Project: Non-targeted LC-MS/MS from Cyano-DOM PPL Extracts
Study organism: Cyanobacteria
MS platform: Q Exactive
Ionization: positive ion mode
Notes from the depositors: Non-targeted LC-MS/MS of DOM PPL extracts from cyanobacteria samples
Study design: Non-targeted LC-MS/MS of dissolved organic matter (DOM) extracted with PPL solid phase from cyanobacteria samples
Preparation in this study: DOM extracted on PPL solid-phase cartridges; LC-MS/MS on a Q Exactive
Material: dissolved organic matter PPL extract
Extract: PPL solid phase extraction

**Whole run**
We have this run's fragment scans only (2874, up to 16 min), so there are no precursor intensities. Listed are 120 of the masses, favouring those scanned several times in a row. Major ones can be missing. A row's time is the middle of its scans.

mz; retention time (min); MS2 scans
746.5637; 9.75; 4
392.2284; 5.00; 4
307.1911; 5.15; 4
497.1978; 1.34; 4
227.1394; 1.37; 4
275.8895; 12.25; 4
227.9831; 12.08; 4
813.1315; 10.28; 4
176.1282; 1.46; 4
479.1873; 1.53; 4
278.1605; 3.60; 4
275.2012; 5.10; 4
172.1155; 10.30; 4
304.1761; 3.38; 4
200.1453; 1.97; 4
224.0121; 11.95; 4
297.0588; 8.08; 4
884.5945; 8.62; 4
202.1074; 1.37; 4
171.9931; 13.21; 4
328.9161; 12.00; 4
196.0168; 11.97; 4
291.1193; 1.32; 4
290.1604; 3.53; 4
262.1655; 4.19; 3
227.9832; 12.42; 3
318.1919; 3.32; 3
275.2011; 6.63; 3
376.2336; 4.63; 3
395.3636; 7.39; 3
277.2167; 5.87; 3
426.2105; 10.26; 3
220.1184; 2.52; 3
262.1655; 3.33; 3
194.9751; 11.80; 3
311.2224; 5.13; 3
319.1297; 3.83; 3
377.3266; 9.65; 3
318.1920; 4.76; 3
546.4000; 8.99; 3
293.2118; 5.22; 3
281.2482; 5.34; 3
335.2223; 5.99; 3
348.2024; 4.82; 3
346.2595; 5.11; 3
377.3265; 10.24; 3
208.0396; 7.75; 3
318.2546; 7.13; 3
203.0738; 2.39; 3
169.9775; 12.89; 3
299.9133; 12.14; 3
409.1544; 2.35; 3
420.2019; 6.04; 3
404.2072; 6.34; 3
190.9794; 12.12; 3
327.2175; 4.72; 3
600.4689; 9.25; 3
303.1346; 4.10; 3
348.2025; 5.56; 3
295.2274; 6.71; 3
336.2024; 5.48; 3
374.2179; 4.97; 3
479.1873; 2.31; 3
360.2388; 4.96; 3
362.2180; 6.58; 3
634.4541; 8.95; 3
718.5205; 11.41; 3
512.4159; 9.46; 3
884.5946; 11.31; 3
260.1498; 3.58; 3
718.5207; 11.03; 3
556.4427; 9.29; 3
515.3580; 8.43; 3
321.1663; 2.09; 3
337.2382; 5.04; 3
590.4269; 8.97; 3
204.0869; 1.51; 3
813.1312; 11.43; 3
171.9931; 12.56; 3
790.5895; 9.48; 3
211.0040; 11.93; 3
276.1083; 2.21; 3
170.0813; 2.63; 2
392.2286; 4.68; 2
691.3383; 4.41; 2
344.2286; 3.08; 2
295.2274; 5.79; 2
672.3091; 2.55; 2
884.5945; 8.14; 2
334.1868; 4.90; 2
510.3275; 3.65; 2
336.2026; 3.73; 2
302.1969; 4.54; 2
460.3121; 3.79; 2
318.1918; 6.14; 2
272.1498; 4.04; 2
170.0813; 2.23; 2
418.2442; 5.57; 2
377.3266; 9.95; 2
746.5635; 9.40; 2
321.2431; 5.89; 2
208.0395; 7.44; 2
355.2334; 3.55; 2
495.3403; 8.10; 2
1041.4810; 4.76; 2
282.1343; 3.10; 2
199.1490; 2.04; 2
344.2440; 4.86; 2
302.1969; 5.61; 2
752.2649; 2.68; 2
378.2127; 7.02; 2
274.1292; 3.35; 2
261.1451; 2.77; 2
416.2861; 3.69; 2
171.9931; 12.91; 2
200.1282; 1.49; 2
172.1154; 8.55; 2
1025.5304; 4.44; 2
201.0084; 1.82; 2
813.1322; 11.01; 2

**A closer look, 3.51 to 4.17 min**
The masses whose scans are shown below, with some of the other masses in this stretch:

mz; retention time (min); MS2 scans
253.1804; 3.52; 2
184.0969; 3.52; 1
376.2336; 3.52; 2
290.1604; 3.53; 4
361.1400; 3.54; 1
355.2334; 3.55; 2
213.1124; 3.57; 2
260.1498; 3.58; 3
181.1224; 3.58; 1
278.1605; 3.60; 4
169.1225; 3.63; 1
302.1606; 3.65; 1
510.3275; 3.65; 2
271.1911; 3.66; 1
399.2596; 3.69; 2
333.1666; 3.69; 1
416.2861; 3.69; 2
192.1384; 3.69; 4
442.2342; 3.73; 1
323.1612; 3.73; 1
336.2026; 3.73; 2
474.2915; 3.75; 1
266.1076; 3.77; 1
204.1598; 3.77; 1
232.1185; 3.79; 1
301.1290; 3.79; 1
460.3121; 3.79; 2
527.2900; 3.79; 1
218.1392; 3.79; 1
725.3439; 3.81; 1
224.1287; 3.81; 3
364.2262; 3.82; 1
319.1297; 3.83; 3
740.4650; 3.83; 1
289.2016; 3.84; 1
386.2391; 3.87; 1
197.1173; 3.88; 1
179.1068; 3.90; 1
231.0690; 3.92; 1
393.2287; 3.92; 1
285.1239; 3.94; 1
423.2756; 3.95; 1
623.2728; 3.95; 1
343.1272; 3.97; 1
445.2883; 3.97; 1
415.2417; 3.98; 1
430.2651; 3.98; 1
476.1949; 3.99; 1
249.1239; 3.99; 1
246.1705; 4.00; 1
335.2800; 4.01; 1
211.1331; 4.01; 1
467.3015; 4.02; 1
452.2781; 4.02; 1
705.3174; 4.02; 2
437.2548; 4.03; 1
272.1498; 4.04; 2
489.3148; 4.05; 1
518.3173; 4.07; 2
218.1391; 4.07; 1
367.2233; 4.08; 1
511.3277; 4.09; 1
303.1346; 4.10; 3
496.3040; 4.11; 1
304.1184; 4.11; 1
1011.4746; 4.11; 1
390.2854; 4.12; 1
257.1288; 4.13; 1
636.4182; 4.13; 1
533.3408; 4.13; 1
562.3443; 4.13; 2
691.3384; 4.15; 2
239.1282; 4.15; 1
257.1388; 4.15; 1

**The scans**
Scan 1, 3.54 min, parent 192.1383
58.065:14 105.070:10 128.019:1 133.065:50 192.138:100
Ion formula C12H18NO+; adduct and structure open.
Assigned peaks:
- 58.065: C3H8N+
- 105.070: C8H9+ (C4H9NO lost)
- 133.065: C9H9O+ (C3H9N lost)
- 192.138: precursor

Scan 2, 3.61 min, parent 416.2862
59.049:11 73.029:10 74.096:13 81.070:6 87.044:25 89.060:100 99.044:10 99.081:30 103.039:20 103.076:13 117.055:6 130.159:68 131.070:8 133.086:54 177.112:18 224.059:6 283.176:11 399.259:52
Ion formula C18H42NO9+; adduct and structure open.
Assigned peaks:
- 59.049: C3H7O+
- 73.029: C3H5O2+
- 81.070: C6H9+
- 87.044: C4H7O2+
- 89.060: C4H9O2+
- 99.044: C5H7O2+
- 99.081: C6H11O+
- 103.039: C4H7O3+
- 103.076: C5H11O2+
- 117.055: C5H9O3+
- 131.070: C6H11O3+
- 133.086: C6H13O3+
- 177.112: C8H17O4+
- 283.176: C12H27O7+
- 399.259: C18H39O9+ (NH3 lost)

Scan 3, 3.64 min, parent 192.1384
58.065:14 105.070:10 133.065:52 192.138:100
Ion formula C12H18NO+; adduct and structure open.
Assigned peaks:
- 58.065: C3H8N+
- 105.070: C8H9+ (C4H9NO lost)
- 133.065: C9H9O+ (C3H9N lost)
- 192.138: precursor

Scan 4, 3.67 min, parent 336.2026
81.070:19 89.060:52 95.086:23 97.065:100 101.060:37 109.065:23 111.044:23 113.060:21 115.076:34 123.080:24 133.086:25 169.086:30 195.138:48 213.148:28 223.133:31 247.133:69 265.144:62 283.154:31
Ion C15H30NO7+, likely [M+NH4]+ of C15H26O7; structure open.
Assigned peaks:
- 81.070: C6H9+
- 89.060: C4H9O2+
- 95.086: C7H11+
- 97.065: C6H9O+
- 101.060: C5H9O2+
- 109.065: C7H9O+
- 111.044: C6H7O2+
- 113.060: C6H9O2+
- 115.076: C6H11O2+
- 123.080: C8H11O+
- 133.086: C6H13O3+
- 169.086: C9H13O3+
- 195.138: C12H19O2+
- 213.148: C12H21O3+
- 223.133: C13H19O3+
- 247.133: C15H19O3+
- 265.144: C15H21O4+
- 283.154: C15H23O5+ (2 H2O + NH3 lost)

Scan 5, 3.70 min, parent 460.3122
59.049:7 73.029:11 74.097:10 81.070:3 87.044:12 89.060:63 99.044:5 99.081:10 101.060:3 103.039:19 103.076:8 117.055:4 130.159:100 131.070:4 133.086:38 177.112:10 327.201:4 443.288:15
Best ion formula, uncertain: C20H46NO10+.
Assigned peaks:
- 59.049: C3H7O+
- 73.029: C3H5O2+
- 87.044: C4H7O2+
- 89.060: C4H9O2+
- 99.044: C5H7O2+
- 99.081: C6H11O+
- 103.039: C4H7O3+
- 103.076: C5H11O2+
- 117.055: C5H9O3+
- 133.086: C6H13O3+
- 177.112: C8H17O4+
- 327.201: C14H31O8+

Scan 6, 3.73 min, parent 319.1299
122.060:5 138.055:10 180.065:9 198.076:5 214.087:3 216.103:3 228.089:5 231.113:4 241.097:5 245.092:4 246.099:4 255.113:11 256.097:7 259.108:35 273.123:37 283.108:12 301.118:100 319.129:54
Ion C16H19N2O5+, likely [M+H]+ of C16H18N2O5; structure open.
Assigned peaks:
- 122.060: C7H8NO+
- 138.055: C7H8NO2+
- 180.065: C9H10NO3+
- 198.076: C9H12NO4+
- 241.097: C14H13N2O2+ (C2H6O3 lost)
- 255.113: C15H15N2O2+ (CH2O2 + H2O lost)
- 256.097: C15H14NO3+ (CH5NO2 lost)
- 259.108: C14H15N2O3+ (C2H4O2 lost)
- 273.123: C15H17N2O3+ (CH2O2 lost)
- 283.108: C16H15N2O3+ (2 H2O lost)
- 301.118: C16H17N2O4+ (H2O lost)
- 319.129: precursor

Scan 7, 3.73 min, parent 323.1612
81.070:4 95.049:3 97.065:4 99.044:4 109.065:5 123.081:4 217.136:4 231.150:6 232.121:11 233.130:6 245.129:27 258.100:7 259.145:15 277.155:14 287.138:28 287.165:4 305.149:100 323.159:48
Ion C16H23N2O5+, likely [M+H]+ of C16H22N2O5; structure open.
Assigned peaks:
- 109.065: C7H9O+
- 231.150: C14H19N2O+ (C2H4O4 lost)
- 232.121: C13H16N2O2+•
- 233.130: C13H17N2O2+ (C3H6O3 lost)
- 245.129: C14H17N2O2+ (C2H6O3 lost)
- 259.145: C15H19N2O2+ (CH2O2 + H2O lost)
- 277.155: C15H21N2O3+ (CH2O2 lost)
- 287.138: C16H19N2O3+ (2 H2O lost)
- 305.149: C16H21N2O4+ (H2O lost)
- 323.159: precursor

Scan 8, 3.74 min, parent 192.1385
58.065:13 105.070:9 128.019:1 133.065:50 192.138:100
Ion formula C12H18NO+; adduct and structure open.
Assigned peaks:
- 58.065: C3H8N+
- 105.070: C8H9+ (C4H9NO lost)
- 133.065: C9H9O+ (C3H9N lost)
- 192.138: precursor

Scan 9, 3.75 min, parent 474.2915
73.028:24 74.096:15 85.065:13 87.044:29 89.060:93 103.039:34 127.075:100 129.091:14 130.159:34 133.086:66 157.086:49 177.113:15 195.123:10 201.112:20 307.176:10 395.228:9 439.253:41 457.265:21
Best ion formula, uncertain: C20H44NO11+. This scan alone may not settle the call.
Assigned peaks:
- 73.028: C3H5O2+
- 85.065: C5H9O+
- 87.044: C4H7O2+
- 89.060: C4H9O2+
- 103.039: C4H7O3+
- 127.075: C7H11O2+
- 129.091: C7H13O2+
- 133.086: C6H13O3+
- 157.086: C8H13O3+
- 177.113: C8H17O4+
- 195.123: C8H19O5+
- 201.112: C10H17O4+
- 395.228: C18H35O9+
- 439.253: C20H39O10+ (H2O + NH3 lost)
- 457.265: C20H41O11+ (NH3 lost)

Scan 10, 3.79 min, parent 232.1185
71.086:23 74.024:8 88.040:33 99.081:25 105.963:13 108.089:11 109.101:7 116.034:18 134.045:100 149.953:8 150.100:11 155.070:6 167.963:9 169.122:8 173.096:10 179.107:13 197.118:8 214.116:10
Tentatively Asp-C6:0, CCCCCC(=O)NC(CC(=O)O)C(=O)O or a related isomer (C10H17NO5, [M+H]+). Class: Carboxylic acids and derivatives.
Chance of each structure for C10H17NO5 [M+H]+:
- Asp-C6:0, CCCCCC(=O)NC(CC(=O)O)C(=O)O (21%)
- something else (79%)
Assigned peaks:
- 71.086: C5H11+
- 74.024: C2H4NO2+
- 88.040: C3H6NO2+
- 99.081: C6H11O+
- 109.101: C8H13+
- 116.034: C4H6NO3+
- 134.045: C4H8NO4+ (C6H10O lost)
- 155.070: C8H11O3+ (C2H7NO2 lost)

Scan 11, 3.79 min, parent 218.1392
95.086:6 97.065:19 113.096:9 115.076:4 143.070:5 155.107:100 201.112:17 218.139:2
Ion formula C10H20NO4+; adduct and structure open.
Assigned peaks:
- 95.086: C7H11+
- 97.065: C6H9O+
- 113.096: C7H13O+
- 143.070: C7H11O3+ (C3H9NO lost)
- 155.107: C9H15O2+ (CH5NO2 lost)
- 201.112: C10H17O4+ (NH3 lost)
- 218.139: precursor

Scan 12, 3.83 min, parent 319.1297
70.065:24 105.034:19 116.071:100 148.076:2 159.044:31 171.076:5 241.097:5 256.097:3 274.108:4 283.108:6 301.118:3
Ion C16H19N2O5+, likely [M+H]+ of C16H18N2O5; structure open. Class: Carboxylic acids and derivatives.
Chance of each structure for C16H18N2O5 [M+H]+:
- O=CNC(CC(=O)c1ccccc1)C(=O)N1CCCC1C(=O)O (in silico) (19%)
- something else (81%)
Assigned peaks:
- 70.065: C4H8N+
- 105.034: C7H5O+
- 116.071: C5H10NO2+
- 159.044: C10H7O2+
- 171.076: C7H11N2O3+
- 241.097: C14H13N2O2+ (C2H6O3 lost)
- 274.108: C15H16NO4+ (CH3NO lost)
- 283.108: C16H15N2O3+ (2 H2O lost)

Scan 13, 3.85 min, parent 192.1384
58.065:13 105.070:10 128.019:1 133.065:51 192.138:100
Ion formula C12H18NO+; adduct and structure open.
Assigned peaks:
- 58.065: C3H8N+
- 105.070: C8H9+ (C4H9NO lost)
- 133.065: C9H9O+ (C3H9N lost)
- 192.138: precursor

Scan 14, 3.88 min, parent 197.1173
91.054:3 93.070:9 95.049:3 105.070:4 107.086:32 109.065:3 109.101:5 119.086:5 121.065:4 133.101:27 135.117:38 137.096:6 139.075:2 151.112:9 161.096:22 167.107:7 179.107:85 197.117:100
Loliolide, C11H16O3, [M+H]+, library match (level 2). SMILES C1(C)(C)CC(O)CC2(C)OC(=O)C=C12.
Assigned peaks:
- 91.054: C7H7+
- 93.070: C7H9+
- 95.049: C6H7O+
- 105.070: C8H9+ (C3H8O3 lost)
- 107.086: C8H11+ (C3H6O3 lost)
- 109.065: C7H9O+ (C4H8O2 lost)
- 109.101: C8H13+ (C3H4O3 lost)
- 119.086: C9H11+ (C2H6O3 lost)
- 121.065: C8H9O+ (C3H8O2 lost)
- 133.101: C10H13+ (CH2O2 + H2O lost)
- 135.117: C10H15+ (CH2O3 lost)
- 137.096: C9H13O+ (C2H4O2 lost)
- 151.112: C10H15O+ (CH2O2 lost)
- 161.096: C11H13O+ (2 H2O lost)
- 179.107: C11H15O2+ (H2O lost)
- 197.117: precursor

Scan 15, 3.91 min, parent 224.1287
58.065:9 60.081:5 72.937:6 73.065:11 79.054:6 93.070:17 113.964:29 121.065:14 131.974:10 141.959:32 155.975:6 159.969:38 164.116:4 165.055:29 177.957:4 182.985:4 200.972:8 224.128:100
Ion formula C12H18NO3+; adduct and structure open.

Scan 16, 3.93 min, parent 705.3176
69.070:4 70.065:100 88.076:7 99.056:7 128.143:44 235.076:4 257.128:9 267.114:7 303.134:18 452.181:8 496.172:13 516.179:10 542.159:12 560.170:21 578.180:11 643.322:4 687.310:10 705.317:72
Level 4: C29H43F3N8O9 | [M+H]+.
Assigned peaks:
- 69.070: C5H9+
- 70.065: C4H8N+
- 88.076: C4H10NO+
- 99.056: C4H7N2O+
- 128.143: C8H18N+
- 542.159: C21H24F2N6O9+•
- 560.170: C21H25F3N7O8+
- 578.180: C21H27F3N7O9+
- 643.322: C27H44FN8O9+ (C2F2 lost)
- 687.310: C29H42F3N8O8+ (H2O lost)
- 705.317: precursor

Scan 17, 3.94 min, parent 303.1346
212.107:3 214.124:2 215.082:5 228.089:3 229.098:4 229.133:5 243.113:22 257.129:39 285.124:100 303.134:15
Ion formula C16H19N2O4+; adduct and structure open.
Assigned peaks:
- 215.082: C12H11N2O2+ (C4H8O2 lost)
- 229.133: C14H17N2O+ (C2H2O3 lost)
- 243.113: C14H15N2O2+ (C2H4O2 lost)
- 257.129: C15H17N2O2+ (CH2O2 lost)
- 285.124: C16H17N2O3+ (H2O lost)
- 303.134: precursor

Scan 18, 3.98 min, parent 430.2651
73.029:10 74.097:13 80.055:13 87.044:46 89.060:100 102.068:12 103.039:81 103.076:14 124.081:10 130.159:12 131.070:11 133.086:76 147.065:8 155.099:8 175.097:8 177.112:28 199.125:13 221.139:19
Ion C18H40NO10+, likely [M+NH4]+ of C18H36O10; structure open.
Chance of each structure for C18H36O10 [M+NH4]+:
- CCOC(=O)COCCOCCOCCOCCOCCOCCOCCO (6%)
- COC(=O)CCOCCOCCOCCOCCOCCOCCOCCO (6%)
- something else (88%)
Assigned peaks:
- 73.029: C3H5O2+
- 87.044: C4H7O2+
- 89.060: C4H9O2+
- 103.039: C4H7O3+
- 103.076: C5H11O2+
- 131.070: C6H11O3+
- 133.086: C6H13O3+
- 147.065: C6H11O4+
- 175.097: C8H15O4+
- 177.112: C8H17O4+
- 221.139: C10H21O5+

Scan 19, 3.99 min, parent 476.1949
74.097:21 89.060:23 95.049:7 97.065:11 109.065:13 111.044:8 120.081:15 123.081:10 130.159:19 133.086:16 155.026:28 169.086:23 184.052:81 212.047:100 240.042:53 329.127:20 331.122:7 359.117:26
Ranked ion formulas (unconfirmed): C23H31N3O6P+ 0.31. By mass alone: 133.086 C6H13O3+, 130.159 C8H20N+, 123.081 C8H11O+, 120.081 C8H10N+, 111.044 C6H7O2+, 109.065 C7H9O+, 97.065 C6H9O+, 95.049 C6H7O+, 89.060 C4H9O2+, 74.097 C4H12N+.

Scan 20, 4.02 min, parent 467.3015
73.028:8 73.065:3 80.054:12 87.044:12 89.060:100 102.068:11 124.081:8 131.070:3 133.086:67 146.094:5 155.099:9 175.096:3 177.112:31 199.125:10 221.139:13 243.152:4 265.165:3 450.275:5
Ranked ion formulas (unconfirmed): C26H43O7+ 0.64. Assuming C26H43O7+: fragments: 87.044 C4H7O2+, 73.028 C3H5O2+.

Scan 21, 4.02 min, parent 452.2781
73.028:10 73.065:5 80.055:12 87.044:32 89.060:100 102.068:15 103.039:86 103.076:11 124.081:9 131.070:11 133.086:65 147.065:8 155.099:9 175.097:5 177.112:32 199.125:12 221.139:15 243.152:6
Ranked ion formulas (unconfirmed): C21H43NO7P+ 0.69. The first would be C21H42NO7P as [M+H]+. Assuming C21H43NO7P+: assigned product ions: 177.112 C8H17O4+, 175.097 C8H15O4+, 147.065 C6H11O4+, 133.086 C6H13O3+, 131.070 C6H11O3+, 103.076 C5H11O2+, 103.039 C4H7O3+, 89.060 C4H9O2+, 87.044 C4H7O2+, 73.065 C4H9O+, 73.028 C3H5O2+.

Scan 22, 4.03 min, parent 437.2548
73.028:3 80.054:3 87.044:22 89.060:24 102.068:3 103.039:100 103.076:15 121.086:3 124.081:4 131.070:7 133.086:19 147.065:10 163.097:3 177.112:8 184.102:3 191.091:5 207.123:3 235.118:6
Ranked ion formulas (unconfirmed): C24H37O7+ 0.77. Assuming C24H37O7+: fragment formulas: 235.118 C10H19O6+, 191.091 C8H15O5+, 147.065 C6H11O4+, 131.070 C6H11O3+, 103.076 C5H11O2+, 103.039 C4H7O3+, 87.044 C4H7O2+.

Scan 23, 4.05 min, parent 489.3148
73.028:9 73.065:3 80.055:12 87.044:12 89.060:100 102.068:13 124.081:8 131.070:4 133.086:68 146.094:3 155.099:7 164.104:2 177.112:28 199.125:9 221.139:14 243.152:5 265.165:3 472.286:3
By mass alone: 133.086 C6H13O3+, 89.060 C4H9O2+, 87.044 C4H7O2+, 73.028 C3H5O2+.

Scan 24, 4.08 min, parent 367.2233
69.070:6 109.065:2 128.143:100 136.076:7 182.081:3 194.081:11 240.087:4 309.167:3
Ion C19H31N2O5+, likely [M+H]+ of C19H30N2O5; structure open.
Chance of each structure for C19H30N2O5 [M+H]+:
- CCCCCCCC(N)C(O)C(=O)NC(Cc1ccc(O)cc1)C(=O)O (in silico) (12%)
- something else (88%)
Assigned peaks:
- 69.070: C5H9+
- 128.143: C8H18N+
- 136.076: C8H10NO+
- 194.081: C10H12NO3+

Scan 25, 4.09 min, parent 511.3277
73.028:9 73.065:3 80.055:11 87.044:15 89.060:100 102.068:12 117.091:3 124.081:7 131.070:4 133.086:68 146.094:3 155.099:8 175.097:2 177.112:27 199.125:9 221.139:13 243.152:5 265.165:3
By mass alone: 133.086 C6H13O3+, 89.060 C4H9O2+, 87.044 C4H7O2+, 73.028 C3H5O2+.

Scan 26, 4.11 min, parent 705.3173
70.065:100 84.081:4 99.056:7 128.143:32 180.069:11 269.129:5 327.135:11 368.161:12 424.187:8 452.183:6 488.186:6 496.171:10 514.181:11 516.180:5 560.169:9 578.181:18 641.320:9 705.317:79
By mass alone: 128.143 C8H18N+, 99.056 C4H7N2O+, 70.065 C4H8N+.

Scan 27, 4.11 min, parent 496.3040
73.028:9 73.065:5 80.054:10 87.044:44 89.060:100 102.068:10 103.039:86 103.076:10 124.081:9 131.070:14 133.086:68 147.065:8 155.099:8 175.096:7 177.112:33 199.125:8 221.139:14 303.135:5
Ranked ion formulas (unconfirmed): C23H47NO8P+ 0.75. The first would be C23H46NO8P as [M+H]+. Assuming C23H47NO8P+: assigned product ions: 221.139 C10H21O5+, 177.112 C8H17O4+, 175.096 C8H15O4+, 147.065 C6H11O4+, 133.086 C6H13O3+, 131.070 C6H11O3+, 103.076 C5H11O2+, 103.039 C4H7O3+, 89.060 C4H9O2+, 87.044 C4H7O2+, 73.065 C4H9O+, 73.028 C3H5O2+.

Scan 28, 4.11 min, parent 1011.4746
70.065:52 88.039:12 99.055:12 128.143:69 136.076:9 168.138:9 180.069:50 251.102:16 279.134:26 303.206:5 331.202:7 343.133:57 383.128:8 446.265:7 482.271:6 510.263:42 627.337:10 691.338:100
By mass alone: 128.143 C8H18N+, 99.055 C4H7N2O+, 88.039 C3H6NO2+, 70.065 C4H8N+.

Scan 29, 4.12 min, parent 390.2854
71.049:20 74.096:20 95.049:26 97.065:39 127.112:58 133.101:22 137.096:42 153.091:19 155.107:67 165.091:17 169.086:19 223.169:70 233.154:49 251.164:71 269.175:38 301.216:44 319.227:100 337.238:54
Ion C20H40NO6+, likely [M+NH4]+ of C20H36O6; structure open. This scan alone may not settle the call.
Assigned peaks:
- 71.049: C4H7O+
- 95.049: C6H7O+
- 97.065: C6H9O+
- 127.112: C8H15O+
- 133.101: C10H13+
- 137.096: C9H13O+
- 153.091: C9H13O2+
- 155.107: C9H15O2+
- 165.091: C10H13O2+
- 169.086: C9H13O3+
- 301.216: C20H29O2+
- 319.227: C20H31O3+
- 337.238: C20H33O4+ (2 H2O + NH3 lost)

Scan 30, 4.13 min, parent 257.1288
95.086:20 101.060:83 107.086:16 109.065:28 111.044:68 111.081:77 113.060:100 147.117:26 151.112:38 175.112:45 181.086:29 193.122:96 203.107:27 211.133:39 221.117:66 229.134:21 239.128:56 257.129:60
Ranked ion formulas (unconfirmed): C15H17N2O2+ 0.45. Mass differences fit CO to 229.134. By mass alone: 151.112 C10H15O+, 147.117 C11H15+, 113.060 C6H9O2+, 111.081 C7H11O+, 111.044 C6H7O2+, 109.065 C7H9O+, 107.086 C8H11+, 101.060 C5H9O2+, 95.086 C7H11+.

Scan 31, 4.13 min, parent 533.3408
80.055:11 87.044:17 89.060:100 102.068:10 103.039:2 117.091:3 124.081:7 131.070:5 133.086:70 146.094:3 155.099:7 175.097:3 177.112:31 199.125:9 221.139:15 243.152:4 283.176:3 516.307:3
By mass alone: 133.086 C6H13O3+, 89.060 C4H9O2+, 87.044 C4H7O2+.

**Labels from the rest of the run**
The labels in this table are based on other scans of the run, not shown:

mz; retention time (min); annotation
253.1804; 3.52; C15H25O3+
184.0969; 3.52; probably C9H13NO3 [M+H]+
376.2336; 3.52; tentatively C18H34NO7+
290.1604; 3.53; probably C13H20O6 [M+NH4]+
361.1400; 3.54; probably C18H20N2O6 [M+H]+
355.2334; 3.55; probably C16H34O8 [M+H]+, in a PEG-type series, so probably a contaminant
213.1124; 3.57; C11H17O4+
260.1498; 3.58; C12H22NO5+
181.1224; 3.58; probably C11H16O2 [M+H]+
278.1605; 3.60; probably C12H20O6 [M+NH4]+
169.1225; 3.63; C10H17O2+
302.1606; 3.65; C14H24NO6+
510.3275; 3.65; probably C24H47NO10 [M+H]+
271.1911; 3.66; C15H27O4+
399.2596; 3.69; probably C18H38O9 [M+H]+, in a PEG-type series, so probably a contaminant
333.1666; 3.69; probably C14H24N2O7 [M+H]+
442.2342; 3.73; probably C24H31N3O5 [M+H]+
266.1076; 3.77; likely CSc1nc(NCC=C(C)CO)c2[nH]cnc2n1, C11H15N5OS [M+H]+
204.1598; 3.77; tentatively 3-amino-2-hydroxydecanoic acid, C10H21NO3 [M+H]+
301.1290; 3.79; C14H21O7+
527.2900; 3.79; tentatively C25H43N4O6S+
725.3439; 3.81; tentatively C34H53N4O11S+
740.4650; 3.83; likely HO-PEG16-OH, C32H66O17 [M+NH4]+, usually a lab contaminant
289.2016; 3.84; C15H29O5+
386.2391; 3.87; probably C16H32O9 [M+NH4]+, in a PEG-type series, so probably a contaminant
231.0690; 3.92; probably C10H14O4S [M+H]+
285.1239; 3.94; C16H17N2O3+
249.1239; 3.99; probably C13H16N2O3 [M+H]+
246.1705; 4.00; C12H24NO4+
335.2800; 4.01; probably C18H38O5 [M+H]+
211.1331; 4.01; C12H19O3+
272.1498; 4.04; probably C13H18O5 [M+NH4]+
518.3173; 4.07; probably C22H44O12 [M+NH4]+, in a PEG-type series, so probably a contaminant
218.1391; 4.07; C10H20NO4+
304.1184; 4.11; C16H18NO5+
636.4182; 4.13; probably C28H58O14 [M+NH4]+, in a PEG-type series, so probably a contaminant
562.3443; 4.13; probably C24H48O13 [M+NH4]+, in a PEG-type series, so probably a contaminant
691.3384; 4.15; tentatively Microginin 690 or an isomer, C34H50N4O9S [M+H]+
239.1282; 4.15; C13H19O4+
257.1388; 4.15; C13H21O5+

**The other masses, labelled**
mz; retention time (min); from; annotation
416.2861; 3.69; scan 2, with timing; probably [M+NH4]+ of the molecule that gives 399.2596 (C18H38O9), in a PEG-type series, so probably a contaminant
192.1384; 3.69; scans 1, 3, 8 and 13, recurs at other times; C12H18NO+ (perhaps background, or a peak's tail)
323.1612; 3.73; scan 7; probably C16H22N2O5 [M+H]+
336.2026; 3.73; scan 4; probably C15H26O7 [M+NH4]+
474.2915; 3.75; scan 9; tentatively C20H44NO11+, in a PEG-type series, so probably a contaminant
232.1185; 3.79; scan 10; tentatively Asp-C6:0 or an isomer, C10H17NO5 [M+H]+
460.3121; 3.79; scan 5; tentatively C20H46NO10+, in a PEG-type series, so probably a contaminant
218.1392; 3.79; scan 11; C10H20NO4+
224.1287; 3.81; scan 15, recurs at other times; probably C12H18NO3+ (perhaps background, or a peak's tail)
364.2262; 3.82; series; likely a PEG-type polymer or detergent, in a series 44.026 Da apart in neutral mass
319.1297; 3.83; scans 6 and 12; probably C16H18N2O5 [M+H]+
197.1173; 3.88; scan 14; putatively Loliolide, C11H16O3 [M+H]+
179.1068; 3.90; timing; probably [M+H-H2O]+ of the molecule that gives 197.1173 (putatively Loliolide)
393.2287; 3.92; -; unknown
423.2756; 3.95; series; likely a PEG-type polymer or detergent, in a series 44.026 Da apart in neutral mass
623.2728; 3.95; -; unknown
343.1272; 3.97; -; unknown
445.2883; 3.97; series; likely a PEG-type polymer or detergent, in a series 44.026 Da apart in neutral mass
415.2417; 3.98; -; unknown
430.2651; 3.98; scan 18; probably C18H36O10 [M+NH4]+, in a PEG-type series, so probably a contaminant
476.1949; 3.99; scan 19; unknown
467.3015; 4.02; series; likely a PEG-type polymer or detergent, in a series 44.026 Da apart in neutral mass
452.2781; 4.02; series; likely a PEG-type polymer or detergent, in a series 44.026 Da apart in neutral mass
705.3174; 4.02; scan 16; probably C29H43F3N8O9 [M+H]+
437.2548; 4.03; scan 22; unknown
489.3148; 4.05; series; likely a PEG-type polymer or detergent, in a series 44.026 Da apart in neutral mass
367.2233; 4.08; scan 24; probably C19H30N2O5 [M+H]+
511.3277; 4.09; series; likely a PEG-type polymer or detergent, in a series 44.026 Da apart in neutral mass
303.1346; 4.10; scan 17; C16H19N2O4+
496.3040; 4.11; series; likely a PEG-type polymer or detergent, in a series 44.026 Da apart in neutral mass
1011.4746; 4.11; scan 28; unknown
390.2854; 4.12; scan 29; probably C20H36O6 [M+NH4]+
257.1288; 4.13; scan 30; unknown
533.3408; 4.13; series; likely a PEG-type polymer or detergent, in a series 44.026 Da apart in neutral mass

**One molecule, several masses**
- At 3.69 min, 2 masses probably come from one molecule, C18H38O9, in a PEG-type series, so probably a contaminant: 399.2596 [M+H]+ and 416.2861 [M+NH4]+.
- At 3.88 min, 2 masses probably come from one molecule, putatively Loliolide (C11H16O3): 197.1173 [M+H]+ and 179.1068 [M+H-H2O]+.